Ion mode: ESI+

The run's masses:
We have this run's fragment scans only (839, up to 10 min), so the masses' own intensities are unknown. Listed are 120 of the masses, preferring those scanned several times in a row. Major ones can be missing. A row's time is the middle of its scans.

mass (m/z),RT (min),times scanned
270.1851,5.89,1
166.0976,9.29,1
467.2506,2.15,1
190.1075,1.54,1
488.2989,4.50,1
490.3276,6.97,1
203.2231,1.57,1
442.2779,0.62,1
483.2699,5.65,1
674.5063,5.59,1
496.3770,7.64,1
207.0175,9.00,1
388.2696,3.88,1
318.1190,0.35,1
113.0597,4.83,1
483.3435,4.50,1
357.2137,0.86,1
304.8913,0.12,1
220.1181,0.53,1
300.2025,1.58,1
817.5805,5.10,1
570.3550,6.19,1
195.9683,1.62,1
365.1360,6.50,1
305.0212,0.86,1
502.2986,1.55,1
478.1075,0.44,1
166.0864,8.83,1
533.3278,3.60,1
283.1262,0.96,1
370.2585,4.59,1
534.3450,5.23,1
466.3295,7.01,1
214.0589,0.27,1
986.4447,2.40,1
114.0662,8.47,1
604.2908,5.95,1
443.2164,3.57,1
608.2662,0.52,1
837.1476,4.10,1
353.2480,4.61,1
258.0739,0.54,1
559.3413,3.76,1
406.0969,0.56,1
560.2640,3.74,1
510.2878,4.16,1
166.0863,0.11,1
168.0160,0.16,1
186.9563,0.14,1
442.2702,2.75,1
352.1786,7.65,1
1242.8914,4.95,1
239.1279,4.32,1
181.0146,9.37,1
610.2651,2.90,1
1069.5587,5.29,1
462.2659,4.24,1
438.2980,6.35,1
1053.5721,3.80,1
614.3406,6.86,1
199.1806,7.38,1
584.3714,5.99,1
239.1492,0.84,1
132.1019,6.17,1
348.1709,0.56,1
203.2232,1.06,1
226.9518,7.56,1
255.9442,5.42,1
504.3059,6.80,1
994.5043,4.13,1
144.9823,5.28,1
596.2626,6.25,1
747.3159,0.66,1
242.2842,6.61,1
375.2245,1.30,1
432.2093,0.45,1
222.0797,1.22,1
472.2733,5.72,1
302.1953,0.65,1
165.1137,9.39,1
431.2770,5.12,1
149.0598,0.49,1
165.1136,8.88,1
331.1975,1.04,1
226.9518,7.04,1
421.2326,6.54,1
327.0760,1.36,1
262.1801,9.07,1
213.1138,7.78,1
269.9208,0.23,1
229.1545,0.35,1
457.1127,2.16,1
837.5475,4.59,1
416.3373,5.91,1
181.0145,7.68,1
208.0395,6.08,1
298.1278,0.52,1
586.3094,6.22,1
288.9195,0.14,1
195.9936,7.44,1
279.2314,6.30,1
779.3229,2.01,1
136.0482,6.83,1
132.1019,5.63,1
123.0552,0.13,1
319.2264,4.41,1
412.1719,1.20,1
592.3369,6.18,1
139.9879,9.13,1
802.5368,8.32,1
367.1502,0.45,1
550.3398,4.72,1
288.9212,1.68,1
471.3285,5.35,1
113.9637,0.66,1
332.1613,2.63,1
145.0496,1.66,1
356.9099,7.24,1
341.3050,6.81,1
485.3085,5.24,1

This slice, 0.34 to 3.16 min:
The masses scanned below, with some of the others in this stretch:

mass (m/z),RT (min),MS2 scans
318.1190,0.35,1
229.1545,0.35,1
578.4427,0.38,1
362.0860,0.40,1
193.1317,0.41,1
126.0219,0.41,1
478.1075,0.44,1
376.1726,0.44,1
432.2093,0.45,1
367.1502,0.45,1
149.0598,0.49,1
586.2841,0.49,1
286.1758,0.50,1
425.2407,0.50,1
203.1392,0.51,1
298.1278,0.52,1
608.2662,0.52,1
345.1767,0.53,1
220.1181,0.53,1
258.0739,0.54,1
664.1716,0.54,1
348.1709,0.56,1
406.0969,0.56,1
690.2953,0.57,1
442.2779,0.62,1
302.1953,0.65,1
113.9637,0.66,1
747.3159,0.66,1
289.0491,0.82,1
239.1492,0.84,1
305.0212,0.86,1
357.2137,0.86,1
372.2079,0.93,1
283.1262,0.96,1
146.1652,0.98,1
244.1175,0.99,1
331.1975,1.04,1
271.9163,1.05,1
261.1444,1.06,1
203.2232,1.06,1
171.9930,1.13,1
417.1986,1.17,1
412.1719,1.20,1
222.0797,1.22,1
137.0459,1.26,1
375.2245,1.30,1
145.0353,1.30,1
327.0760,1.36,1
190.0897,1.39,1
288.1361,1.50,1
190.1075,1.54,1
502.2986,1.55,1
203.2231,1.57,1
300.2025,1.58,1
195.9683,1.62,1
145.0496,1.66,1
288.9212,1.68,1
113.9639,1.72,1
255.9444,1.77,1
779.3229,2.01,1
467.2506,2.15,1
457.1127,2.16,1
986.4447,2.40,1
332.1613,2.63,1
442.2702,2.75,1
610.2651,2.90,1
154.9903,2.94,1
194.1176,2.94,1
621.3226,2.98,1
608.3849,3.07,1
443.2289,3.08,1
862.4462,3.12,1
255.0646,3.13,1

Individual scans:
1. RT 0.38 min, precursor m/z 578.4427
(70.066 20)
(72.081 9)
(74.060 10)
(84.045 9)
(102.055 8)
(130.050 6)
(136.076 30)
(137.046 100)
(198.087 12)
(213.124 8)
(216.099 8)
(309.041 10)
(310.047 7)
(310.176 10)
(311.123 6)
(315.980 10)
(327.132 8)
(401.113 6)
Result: Low-mass fragments fit 137.046 C5H5N4O+, 136.076 C8H10NO+, 130.050 C5H8NO3+, 102.055 C4H8NO2+, 84.045 C4H6NO+, 74.060 C3H8NO+, 72.081 C4H10N+, 70.066 C4H8N+. Often a marker: 136.076 (tyrosine immonium), 70.066 (proline immonium); isomers are possible. Formula: undetermined. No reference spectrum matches.

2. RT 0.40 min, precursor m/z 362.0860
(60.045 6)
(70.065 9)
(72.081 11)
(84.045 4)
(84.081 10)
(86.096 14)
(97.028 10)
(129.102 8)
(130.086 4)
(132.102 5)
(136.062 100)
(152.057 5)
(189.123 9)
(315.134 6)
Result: C11H17N5O7P+; most likely C11H16N5O7P as [M+H]+. No structure assigned. (p = 0.91).
Fragment ions: 189.123: C8H17N2O3+; 152.057: C5H6N5O+; 136.062: C5H6N5+; 132.102: C6H14NO2+; 129.102: C6H13N2O+; 97.028: C5H5O2+; 86.096: C5H12N+; 84.081: C5H10N+; 72.081: C4H10N+; 70.065: C4H8N+; 60.045: C2H6NO+

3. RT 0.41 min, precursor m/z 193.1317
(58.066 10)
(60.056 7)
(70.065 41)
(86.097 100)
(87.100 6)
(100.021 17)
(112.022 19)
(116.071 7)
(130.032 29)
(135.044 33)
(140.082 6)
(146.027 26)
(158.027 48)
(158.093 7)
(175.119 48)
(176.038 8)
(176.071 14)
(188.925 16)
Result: Low-mass fragments fit 116.071 C5H10NO2+, 86.097 C5H12N+, 70.065 C4H8N+, 58.066 C3H8N+. Often a marker: 86.097 (leucine or isoleucine immonium), 70.065 (proline immonium); isomers are possible. Formula: undetermined. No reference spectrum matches.

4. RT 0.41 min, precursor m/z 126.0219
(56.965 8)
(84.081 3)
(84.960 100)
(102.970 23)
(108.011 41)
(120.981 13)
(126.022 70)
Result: C2H7NO3S, seen as [M+H]+; assigned to Taurine, NCCS(=O)(=O)O. Much of the strong signal is not assigned to this ion.

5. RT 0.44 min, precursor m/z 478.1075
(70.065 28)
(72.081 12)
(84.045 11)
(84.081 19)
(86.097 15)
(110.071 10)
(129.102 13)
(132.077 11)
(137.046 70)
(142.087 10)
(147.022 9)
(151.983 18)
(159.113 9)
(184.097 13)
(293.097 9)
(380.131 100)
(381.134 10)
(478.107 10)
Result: Neutral losses: H3PO4 to 380.131. Low-mass fragments fit 159.113 C7H15N2O2+, 142.087 C7H12NO2+, 137.046 C5H5N4O+, 129.102 C6H13N2O+, 110.071 C5H8N3+, 86.097 C5H12N+, 84.081 C5H10N+, 84.045 C4H6NO+, 72.081 C4H10N+, 70.065 C4H8N+. Often a marker: 84.081 (lysine or pipecolate immonium), 70.065 (proline immonium); isomers are possible. Formula: undetermined. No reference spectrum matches.

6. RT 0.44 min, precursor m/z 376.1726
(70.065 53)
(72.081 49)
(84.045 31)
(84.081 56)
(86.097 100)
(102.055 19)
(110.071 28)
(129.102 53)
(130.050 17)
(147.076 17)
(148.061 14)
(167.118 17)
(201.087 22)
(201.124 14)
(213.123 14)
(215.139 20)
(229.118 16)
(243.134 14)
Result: [M+H]+ of C15H25N3O8; a weak lead is Leu-Asp-Glu, CC(C)CC(N)C(=O)NC(CC(=O)O)C(=O)NC(CCC(=O)O)C(=O)O or something close to it. (p = 0.52).
Fragment ions: 243.134: C11H19N2O4+; 229.118: C10H17N2O4+; 215.139: C10H19N2O3+; 213.123: C10H17N2O3+; 201.124: C9H17N2O3+; 201.087: C8H13N2O4+; 167.118: C9H15N2O+; 148.061: C5H10NO4+; 147.076: C5H11N2O3+; 130.050: C5H8NO3+; 129.102: C6H13N2O+; 110.071: C5H8N3+; 102.055: C4H8NO2+; 86.097: C5H12N+; 84.081: C5H10N+; 84.045: C4H6NO+; 72.081: C4H10N+; 70.065: C4H8N+
Chance of each structure for C15H25N3O8 [M+H]+: Leu-Asp-Glu, CC(C)CC(N)C(=O)NC(CC(=O)O)C(=O)NC(CCC(=O)O)C(=O)O: 0.08; Leu-Glu-Asp, CC(C)CC(N)C(=O)NC(CCC(=O)O)C(=O)NC(CC(=O)O)C(=O)O: 0.08; none of these: 0.84

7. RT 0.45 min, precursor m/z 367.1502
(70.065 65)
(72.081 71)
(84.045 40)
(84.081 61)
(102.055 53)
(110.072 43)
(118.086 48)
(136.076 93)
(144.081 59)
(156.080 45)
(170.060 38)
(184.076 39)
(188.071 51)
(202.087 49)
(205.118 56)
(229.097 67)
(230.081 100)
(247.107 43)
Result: Tentative formulas, best first: C17H23N2O7+ 0.87. If C17H23N2O7+: peaks explained: 247.107 C13H15N2O3+, 230.081 C13H12NO3+, 229.097 C13H13N2O2+, 205.118 C8H17N2O4+, 202.087 C12H12NO2+, 188.071 C11H10NO2+, 184.076 C12H10NO+, 170.060 C11H8NO+, 156.080 C11H10N+, 144.081 C10H10N+, 136.076 C8H10NO+, 118.086 C5H12NO2+, 102.055 C4H8NO2+, 84.081 C5H10N+, 84.045 C4H6NO+, 72.081 C4H10N+, 70.065 C4H8N+. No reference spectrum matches.

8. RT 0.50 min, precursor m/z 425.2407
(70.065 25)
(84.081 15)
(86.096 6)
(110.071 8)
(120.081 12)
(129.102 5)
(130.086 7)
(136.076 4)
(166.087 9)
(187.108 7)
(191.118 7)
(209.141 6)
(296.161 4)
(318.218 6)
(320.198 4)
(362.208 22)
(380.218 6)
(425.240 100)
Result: Low-mass fragments fit 166.087 C9H12NO2+, 136.076 C8H10NO+, 130.086 C6H12NO2+, 129.102 C6H13N2O+, 120.081 C8H10N+, 110.071 C5H8N3+, 86.096 C5H12N+, 84.081 C5H10N+, 70.065 C4H8N+. Often a marker: 136.076 (tyrosine immonium), 120.081 (phenylalanine immonium), 110.071 (histidine immonium); isomers are possible. Formula: undetermined. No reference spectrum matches.

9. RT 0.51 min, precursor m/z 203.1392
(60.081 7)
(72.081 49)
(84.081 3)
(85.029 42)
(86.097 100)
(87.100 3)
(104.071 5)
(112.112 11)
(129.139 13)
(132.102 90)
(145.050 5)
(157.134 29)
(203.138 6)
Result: [M+H]+ of C9H18N2O3; a weak lead is Ala-Leu, CC(C)CC(NC(=O)C(C)N)C(=O)O or something close to it. (p = 0.62).
Fragment ions: 203.138: C9H19N2O3+ (precursor); 157.134: C8H17N2O+ (loss of CH2O2); 132.102: C6H14NO2+ (loss of C3H5NO); 129.139: C7H17N2+ (loss of C2H2O3); 112.112: C7H14N+ (loss of C2H5NO3); 104.071: C4H10NO2+ (loss of C5H9NO); 86.097: C5H12N+; 85.029: C4H5O2+; 72.081: C4H10N+; 60.081: C3H10N+

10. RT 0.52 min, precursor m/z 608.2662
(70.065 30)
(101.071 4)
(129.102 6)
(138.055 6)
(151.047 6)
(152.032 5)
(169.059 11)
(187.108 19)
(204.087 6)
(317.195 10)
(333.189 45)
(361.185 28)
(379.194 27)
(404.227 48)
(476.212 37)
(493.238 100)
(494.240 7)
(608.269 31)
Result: C24H39N7NaO10+; most likely C24H39N7O10 as [M+Na]+. No structure assigned. (p = 0.73).
Fragment ions: 608.269: C24H39N7NaO10+ (precursor); 493.238: C20H34N6NaO7+; 204.087: C8H14NO5+; 187.108: C8H15N2O3+; 169.059: C5H10N2NaO3+; 151.047: C5H8N2NaO2+; 138.055: C7H8NO2+; 129.102: C6H13N2O+; 101.071: C4H9N2O+; 70.065: C4H8N+

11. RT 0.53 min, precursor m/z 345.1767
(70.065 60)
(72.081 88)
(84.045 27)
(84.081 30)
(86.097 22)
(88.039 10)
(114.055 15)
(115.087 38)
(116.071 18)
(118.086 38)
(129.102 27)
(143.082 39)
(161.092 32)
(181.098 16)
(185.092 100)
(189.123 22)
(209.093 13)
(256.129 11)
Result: [M+H]+ of C14H24N4O6; a weak lead is CC(=O)NC(C)C(=O)NC(C)C(=O)NC(C)C(=O)NC(C)C(=O)O or something close to it. (p = 0.63).
Fragment ions: 256.129: C11H18N3O4+ (loss of C3H7NO2); 209.093: C10H13N2O3+; 189.123: C8H17N2O3+; 185.092: C8H13N2O3+; 181.098: C9H13N2O2+; 161.092: C6H13N2O3+; 143.082: C6H11N2O2+; 129.102: C6H13N2O+; 118.086: C5H12NO2+; 116.071: C5H10NO2+; 115.087: C5H11N2O+; 114.055: C5H8NO2+; 88.039: C3H6NO2+; 86.097: C5H12N+; 84.081: C5H10N+; 84.045: C4H6NO+; 72.081: C4H10N+; 70.065: C4H8N+

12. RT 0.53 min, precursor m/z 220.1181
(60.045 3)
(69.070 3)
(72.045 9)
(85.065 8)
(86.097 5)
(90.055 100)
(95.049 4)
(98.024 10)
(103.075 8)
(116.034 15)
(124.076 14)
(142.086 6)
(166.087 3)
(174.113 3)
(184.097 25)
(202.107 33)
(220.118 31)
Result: Level 2: pantothenic acid | C9H17NO5 | [M+H]+ | CC(C)(CO)C(O)C(=O)NCCC(=O)O.
Fragment ions: 220.118: C9H18NO5+ (precursor); 202.107: C9H16NO4+ (loss of H2O); 184.097: C9H14NO3+ (loss of 2 H2O); 174.113: C8H16NO3+ (loss of CH2O2); 166.087: C9H12NO2+ (loss of 3 H2O); 142.086: C7H12NO2+ (loss of C2H6O3); 124.076: C7H10NO+; 116.034: C4H6NO3+ (piece *C(=O)NCCC(=O)O); 103.075: C5H11O2+ (piece *C(O)C(C)(C)CO); 98.024: C4H4NO2+; 95.049: C6H7O+; 90.055: C3H8NO2+; 86.097: C5H12N+; 85.065: C5H9O+; 72.045: C3H6NO+; 69.070: C5H9+

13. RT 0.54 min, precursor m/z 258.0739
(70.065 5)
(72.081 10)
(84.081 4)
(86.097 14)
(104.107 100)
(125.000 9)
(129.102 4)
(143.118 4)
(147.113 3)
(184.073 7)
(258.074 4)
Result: Comes out with scan 12, and together they fit one molecule, C9H17NO5, as [M+H]+ there and [M+K]+ here. From this scan alone: Best ion formula, uncertain: C12H13NNaO4+. This ion alone may not settle the call. Much of the strong signal is not assigned to this ion.

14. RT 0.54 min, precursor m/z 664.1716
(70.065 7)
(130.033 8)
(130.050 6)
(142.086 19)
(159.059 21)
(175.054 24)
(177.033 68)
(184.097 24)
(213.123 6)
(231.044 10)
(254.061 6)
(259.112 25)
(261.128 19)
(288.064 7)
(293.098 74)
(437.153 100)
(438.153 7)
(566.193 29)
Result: Low-mass fragments fit 142.086 C7H12NO2+, 130.050 C5H8NO3+, 70.065 C4H8N+. Formula: undetermined. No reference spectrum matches.

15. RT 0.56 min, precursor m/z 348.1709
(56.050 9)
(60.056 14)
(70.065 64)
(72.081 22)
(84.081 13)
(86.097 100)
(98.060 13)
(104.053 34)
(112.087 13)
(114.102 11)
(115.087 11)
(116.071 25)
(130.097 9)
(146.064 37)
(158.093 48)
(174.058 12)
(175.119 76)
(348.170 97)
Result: Best ion formula, uncertain: C13H26N5O4S+. (p = 0.68).
Fragment ions: 348.170: C13H26N5O4S+ (precursor); 175.119: C6H15N4O2+; 174.058: C7H12NO2S+; 158.093: C6H12N3O2+; 146.064: C6H12NOS+; 130.097: C5H12N3O+; 116.071: C5H10NO2+; 115.087: C5H11N2O+; 114.102: C5H12N3+; 112.087: C5H10N3+; 104.053: C4H10NS+; 98.060: C5H8NO+; 86.097: C5H12N+; 84.081: C5H10N+; 72.081: C4H10N+; 70.065: C4H8N+; 56.050: C3H6N+

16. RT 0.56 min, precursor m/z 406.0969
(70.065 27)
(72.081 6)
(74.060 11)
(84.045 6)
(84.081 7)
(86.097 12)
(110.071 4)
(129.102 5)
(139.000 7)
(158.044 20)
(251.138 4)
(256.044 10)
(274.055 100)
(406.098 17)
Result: Likely S-N6-succinyladenosine, O=C(O)CC(Nc1ncnc2c1ncn2C1OC(CO)C(O)C1O)C(=O)O (C14H17N5O8, [M+Na]+). (p = 0.80). Class: Purine nucleosides.
Fragment ions: 406.098: C14H17N5NaO8+ (precursor); 274.055: C9H9N5NaO4+; 158.044: C5H5N5Na+; 139.000: C4H4NaO4+; 129.102: C6H13N2O+; 110.071: C5H8N3+; 86.097: C5H12N+; 84.081: C5H10N+; 84.045: C4H6NO+; 74.060: C3H8NO+; 72.081: C4H10N+; 70.065: C4H8N+
Chance of each structure for C14H17N5O8 [M+Na]+: S-N6-succinyladenosine, O=C(O)CC(Nc1ncnc2c1ncn2C1OC(CO)C(O)C1O)C(=O)O: 0.80; none of these: 0.20

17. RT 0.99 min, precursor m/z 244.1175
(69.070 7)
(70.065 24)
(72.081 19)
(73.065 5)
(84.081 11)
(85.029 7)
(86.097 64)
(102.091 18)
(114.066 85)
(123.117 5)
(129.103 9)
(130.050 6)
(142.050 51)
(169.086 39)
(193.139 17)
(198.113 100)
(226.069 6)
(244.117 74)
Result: C11H18NO5+; most likely C11H17NO5 as [M+H]+. No structure assigned. (p = 0.82). Class: Carboxylic acids and derivatives.
Fragment ions: 244.117: C11H18NO5+ (precursor); 198.113: C10H16NO3+ (loss of CH2O2); 169.086: C9H13O3+ (loss of C2H5NO2); 142.050: C6H8NO3+; 130.050: C5H8NO3+; 123.117: C9H15+; 102.091: C5H12NO+; 86.097: C5H12N+; 85.029: C4H5O2+; 84.081: C5H10N+; 73.065: C4H9O+; 72.081: C4H10N+; 70.065: C4H8N+; 69.070: C5H9+

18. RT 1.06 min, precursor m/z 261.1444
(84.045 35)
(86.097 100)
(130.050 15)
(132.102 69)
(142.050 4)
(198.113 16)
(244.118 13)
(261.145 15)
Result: Neutral formula C11H20N2O5 ([M+H]+); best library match gamma-Glutamylleucine, SMILES CC(C)CC(N=C(O)CCC(N)C(=O)O)C(=O)O. Isomers are not excluded.
Fragment ions: 261.145: C11H21N2O5+ (precursor); 244.118: C11H18NO5+ (loss of NH3); 198.113: C10H16NO3+ (loss of CH5NO2); 142.050: C6H8NO3+; 132.102: C6H14NO2+; 130.050: C5H8NO3+; 86.097: C5H12N+; 84.045: C4H6NO+

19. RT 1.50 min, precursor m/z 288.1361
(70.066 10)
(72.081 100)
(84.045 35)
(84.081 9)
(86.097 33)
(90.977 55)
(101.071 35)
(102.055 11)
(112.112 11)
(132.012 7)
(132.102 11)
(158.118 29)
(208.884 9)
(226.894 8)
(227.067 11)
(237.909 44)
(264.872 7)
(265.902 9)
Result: Low-mass fragments fit 158.118 C8H16NO2+, 132.102 C6H14NO2+, 112.112 C7H14N+, 102.055 C4H8NO2+, 101.071 C4H9N2O+, 86.097 C5H12N+, 84.081 C5H10N+, 84.045 C4H6NO+, 72.081 C4H10N+, 70.066 C4H8N+. Often a marker: 86.097 (leucine or isoleucine immonium), 84.045 (glutamate or glutamine fragment); isomers are possible. Formula: undetermined. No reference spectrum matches.

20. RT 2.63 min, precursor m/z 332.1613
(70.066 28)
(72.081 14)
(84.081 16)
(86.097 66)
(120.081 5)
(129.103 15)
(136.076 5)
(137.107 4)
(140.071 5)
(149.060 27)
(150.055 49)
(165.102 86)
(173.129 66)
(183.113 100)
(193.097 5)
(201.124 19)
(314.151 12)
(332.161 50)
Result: Neutral losses: H2O to 314.151. Tentative formulas, best first: C17H22N3O4+ 0.65. Top candidate: [M+H]+ of C17H21N3O4. If C17H22N3O4+: peaks explained: 314.151 C17H20N3O3+, 201.124 C9H17N2O3+, 193.097 C10H13N2O2+, 183.113 C9H15N2O2+, 173.129 C8H17N2O2+, 165.102 C9H13N2O+, 150.055 C8H8NO2+, 149.060 C9H9O2+, 140.071 C7H10NO2+, 137.107 C8H13N2+, 136.076 C8H10NO+, 129.103 C6H13N2O+, 120.081 C8H10N+, 86.097 C5H12N+, 84.081 C5H10N+, 72.081 C4H10N+, 70.066 C4H8N+. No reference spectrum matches.

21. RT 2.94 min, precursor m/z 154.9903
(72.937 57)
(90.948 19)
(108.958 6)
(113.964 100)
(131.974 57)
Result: Likely inorganic or metal-containing ion. (p = 0.80)

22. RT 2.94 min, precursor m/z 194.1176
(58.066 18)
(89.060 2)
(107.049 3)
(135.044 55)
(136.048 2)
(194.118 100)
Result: [M]+ of C11H16NO2; best candidate, uncertain: (4-carboxyphenyl)methyl-trimethylazanium, C[N+](C)(C)Cc1ccc(C(=O)O)cc1. (p = 0.58).
Fragment ions: 194.118: C11H16NO2+ (precursor); 135.044: C8H7O2+ (loss of C3H9N); 107.049: C7H7O+ (loss of C4H9NO); 58.066: C3H8N+
Chance of each structure for C11H16NO2 [M]+: (4-carboxyphenyl)methyl-trimethylazanium, C[N+](C)(C)Cc1ccc(C(=O)O)cc1: 0.58; (3-carboxyphenyl)methyl-trimethylazanium, C[N+](C)(C)Cc1cccc(C(=O)O)c1: 0.06; none of these: 0.36

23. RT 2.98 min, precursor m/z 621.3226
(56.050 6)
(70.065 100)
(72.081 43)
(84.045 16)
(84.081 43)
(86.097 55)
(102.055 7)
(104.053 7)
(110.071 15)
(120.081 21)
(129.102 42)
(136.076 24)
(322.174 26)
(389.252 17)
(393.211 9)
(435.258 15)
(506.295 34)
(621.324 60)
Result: C27H46N6NaO9+; most likely C27H46N6O9 as [M+Na]+. No structure assigned. This ion alone may not settle the call. (p = 0.86).
Fragment ions: 621.324: C27H46N6NaO9+ (precursor); 506.295: C23H41N5NaO6+; 322.174: C14H25N3NaO4+; 136.076: C8H10NO+; 129.102: C6H13N2O+; 120.081: C8H10N+; 110.071: C5H8N3+; 102.055: C4H8NO2+; 86.097: C5H12N+; 84.081: C5H10N+; 84.045: C4H6NO+; 72.081: C4H10N+; 70.065: C4H8N+; 56.050: C3H6N+

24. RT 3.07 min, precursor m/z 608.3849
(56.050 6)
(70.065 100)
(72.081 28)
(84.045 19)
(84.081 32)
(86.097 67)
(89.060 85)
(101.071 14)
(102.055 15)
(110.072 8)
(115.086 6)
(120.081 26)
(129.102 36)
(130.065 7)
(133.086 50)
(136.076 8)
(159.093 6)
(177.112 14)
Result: Best ion formula, uncertain: C26H58NO14+. (p = 0.78).
Fragment ions: 177.112: C8H17O4+; 133.086: C6H13O3+; 89.060: C4H9O2+

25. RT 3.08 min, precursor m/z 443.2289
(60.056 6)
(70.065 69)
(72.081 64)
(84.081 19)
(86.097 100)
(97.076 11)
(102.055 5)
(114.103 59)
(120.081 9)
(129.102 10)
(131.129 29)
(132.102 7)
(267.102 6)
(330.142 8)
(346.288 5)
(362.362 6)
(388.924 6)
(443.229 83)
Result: C23H31N4O5+; most likely C23H30N4O5 as [M+H]+. No structure assigned. This scan alone may not settle the call. (p = 0.92).
Fragment ions: 443.229: C23H31N4O5+ (precursor); 267.102: C17H15O3+; 132.102: C6H14NO2+; 131.129: C5H15N4+; 129.102: C6H13N2O+; 120.081: C8H10N+; 114.103: C5H12N3+; 102.055: C4H8NO2+; 97.076: C5H9N2+; 86.097: C5H12N+; 84.081: C5H10N+; 72.081: C4H10N+; 70.065: C4H8N+

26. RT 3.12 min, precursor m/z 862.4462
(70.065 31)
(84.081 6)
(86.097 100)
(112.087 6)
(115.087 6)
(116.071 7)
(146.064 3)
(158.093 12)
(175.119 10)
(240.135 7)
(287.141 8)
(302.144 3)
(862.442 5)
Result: Best ion formula, uncertain: C43H60N9O10+. The call may need more than this one scan. (p = 0.60).
Fragment ions: 862.442: C43H60N9O10+ (precursor); 175.119: C6H15N4O2+; 158.093: C6H12N3O2+; 116.071: C5H10NO2+; 115.087: C5H11N2O+; 112.087: C5H10N3+; 86.097: C5H12N+; 84.081: C5H10N+; 70.065: C4H8N+
Chance of each structure for C43H59N9O10 [M+H]+: CC(C)C(N)C(=O)N1CCCC1C(=O)NC(Cc1ccccc1)C(=O)NC(Cc1ccccc1)C(=O)N1CCCC1C(=O)NC(CCC(N)=O)C(=O)NC(CCC(N)=O)C(=O)O (in silico): 0.11; none of these: 0.89

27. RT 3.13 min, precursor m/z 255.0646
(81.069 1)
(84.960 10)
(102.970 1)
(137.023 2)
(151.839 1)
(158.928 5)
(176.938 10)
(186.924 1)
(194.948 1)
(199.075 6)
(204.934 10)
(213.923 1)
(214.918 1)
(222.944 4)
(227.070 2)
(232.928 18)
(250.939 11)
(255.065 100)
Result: Likely inorganic or metal-containing ion. (p = 0.80)

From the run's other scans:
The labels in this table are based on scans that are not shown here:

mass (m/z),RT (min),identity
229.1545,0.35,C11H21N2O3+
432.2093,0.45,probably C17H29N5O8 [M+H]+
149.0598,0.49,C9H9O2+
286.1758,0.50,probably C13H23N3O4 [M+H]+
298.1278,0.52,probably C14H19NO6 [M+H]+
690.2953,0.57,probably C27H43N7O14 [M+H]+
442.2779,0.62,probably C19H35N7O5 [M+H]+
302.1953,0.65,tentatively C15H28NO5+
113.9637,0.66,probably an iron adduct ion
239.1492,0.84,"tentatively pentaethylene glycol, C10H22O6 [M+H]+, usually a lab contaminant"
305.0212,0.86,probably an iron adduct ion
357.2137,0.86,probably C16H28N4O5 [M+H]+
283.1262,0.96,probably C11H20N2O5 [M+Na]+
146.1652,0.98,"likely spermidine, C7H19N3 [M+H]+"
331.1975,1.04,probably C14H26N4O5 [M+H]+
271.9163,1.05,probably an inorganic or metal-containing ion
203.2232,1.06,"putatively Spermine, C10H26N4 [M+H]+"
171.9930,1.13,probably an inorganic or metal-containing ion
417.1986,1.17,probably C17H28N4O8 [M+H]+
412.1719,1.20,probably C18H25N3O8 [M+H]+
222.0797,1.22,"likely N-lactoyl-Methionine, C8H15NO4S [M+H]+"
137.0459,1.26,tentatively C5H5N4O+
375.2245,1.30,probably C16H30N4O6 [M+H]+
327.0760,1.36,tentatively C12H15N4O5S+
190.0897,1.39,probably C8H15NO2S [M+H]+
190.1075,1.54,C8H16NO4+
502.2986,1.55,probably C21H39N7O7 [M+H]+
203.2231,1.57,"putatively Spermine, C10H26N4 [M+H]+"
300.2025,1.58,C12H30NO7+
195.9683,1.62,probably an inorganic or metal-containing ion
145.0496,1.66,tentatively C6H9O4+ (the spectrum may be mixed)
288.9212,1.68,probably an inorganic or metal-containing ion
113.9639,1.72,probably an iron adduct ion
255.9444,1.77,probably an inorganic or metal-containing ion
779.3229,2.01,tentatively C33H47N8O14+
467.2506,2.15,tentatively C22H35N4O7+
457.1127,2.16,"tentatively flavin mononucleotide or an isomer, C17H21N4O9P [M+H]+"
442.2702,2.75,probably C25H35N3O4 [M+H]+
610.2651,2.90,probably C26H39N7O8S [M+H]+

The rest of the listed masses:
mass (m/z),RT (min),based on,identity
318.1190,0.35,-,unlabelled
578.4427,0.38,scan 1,unlabelled
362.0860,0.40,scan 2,probably C11H16N5O7P [M+H]+
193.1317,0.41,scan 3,unlabelled
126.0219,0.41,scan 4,"likely Taurine, C2H7NO3S [M+H]+ (the spectrum may be mixed)"
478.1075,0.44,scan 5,unlabelled
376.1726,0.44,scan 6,"tentatively Leu-Asp-Glu or an isomer, C15H25N3O8 [M+H]+"
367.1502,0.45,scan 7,unlabelled
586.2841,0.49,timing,probably [M+H]+ of the molecule that gives 608.2662 (C24H39N7O10)
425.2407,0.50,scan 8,unlabelled
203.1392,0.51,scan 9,"tentatively Ala-Leu or an isomer, C9H18N2O3 [M+H]+"
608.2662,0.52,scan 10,probably C24H39N7O10 [M+Na]+
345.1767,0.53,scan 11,"tentatively CC(=O)NC(C)C(=O)NC(C)C(=O)NC(C)C(=O)NC(C)C(=O)O or an isomer, C14H24N4O6 [M+H]+"
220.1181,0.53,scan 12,"putatively pantothenic acid, C9H17NO5 [M+H]+"
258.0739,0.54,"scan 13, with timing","tentatively C12H13NNaO4+ (the spectrum may be mixed), though it may just be [M+K]+ of the molecule that gives 220.1181 (putatively pantothenic acid)"
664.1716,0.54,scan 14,unlabelled
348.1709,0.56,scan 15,tentatively C13H26N5O4S+
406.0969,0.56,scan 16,"likely S-N6-succinyladenosine, C14H17N5O8 [M+Na]+"
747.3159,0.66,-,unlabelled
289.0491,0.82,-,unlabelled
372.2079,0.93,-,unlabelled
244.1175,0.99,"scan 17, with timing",probably [M+H-NH3]+ of the molecule that gives 261.1444 (putatively gamma-Glutamylleucine or an isomer)
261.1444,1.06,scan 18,"putatively gamma-Glutamylleucine or an isomer, C11H20N2O5 [M+H]+"
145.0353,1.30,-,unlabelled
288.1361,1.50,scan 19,unlabelled
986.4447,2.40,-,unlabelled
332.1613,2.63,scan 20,unlabelled
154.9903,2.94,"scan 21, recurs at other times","probably an inorganic or metal-containing ion (perhaps background, or a peak's tail)"
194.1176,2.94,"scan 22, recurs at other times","tentatively (4-carboxyphenyl)methyl-trimethylazanium, C11H16NO2 [M]+, usually a lab contaminant (perhaps background, or a peak's tail)"
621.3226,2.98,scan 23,probably C27H46N6O9 [M+Na]+
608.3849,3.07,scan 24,tentatively C26H58NO14+
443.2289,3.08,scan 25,probably C23H30N4O5 [M+H]+
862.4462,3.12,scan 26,tentatively C43H60N9O10+
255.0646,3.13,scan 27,probably an inorganic or metal-containing ion

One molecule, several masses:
- At 0.52 min, 2 masses probably come from one molecule, C24H39N7O10: 608.2662 [M+Na]+ and 586.2841 [M+H]+.
- At 1.06 min, 2 masses probably come from one molecule, putatively gamma-Glutamylleucine or an isomer (C11H20N2O5): 261.1444 [M+H]+ and 244.1175 [M+H-NH3]+.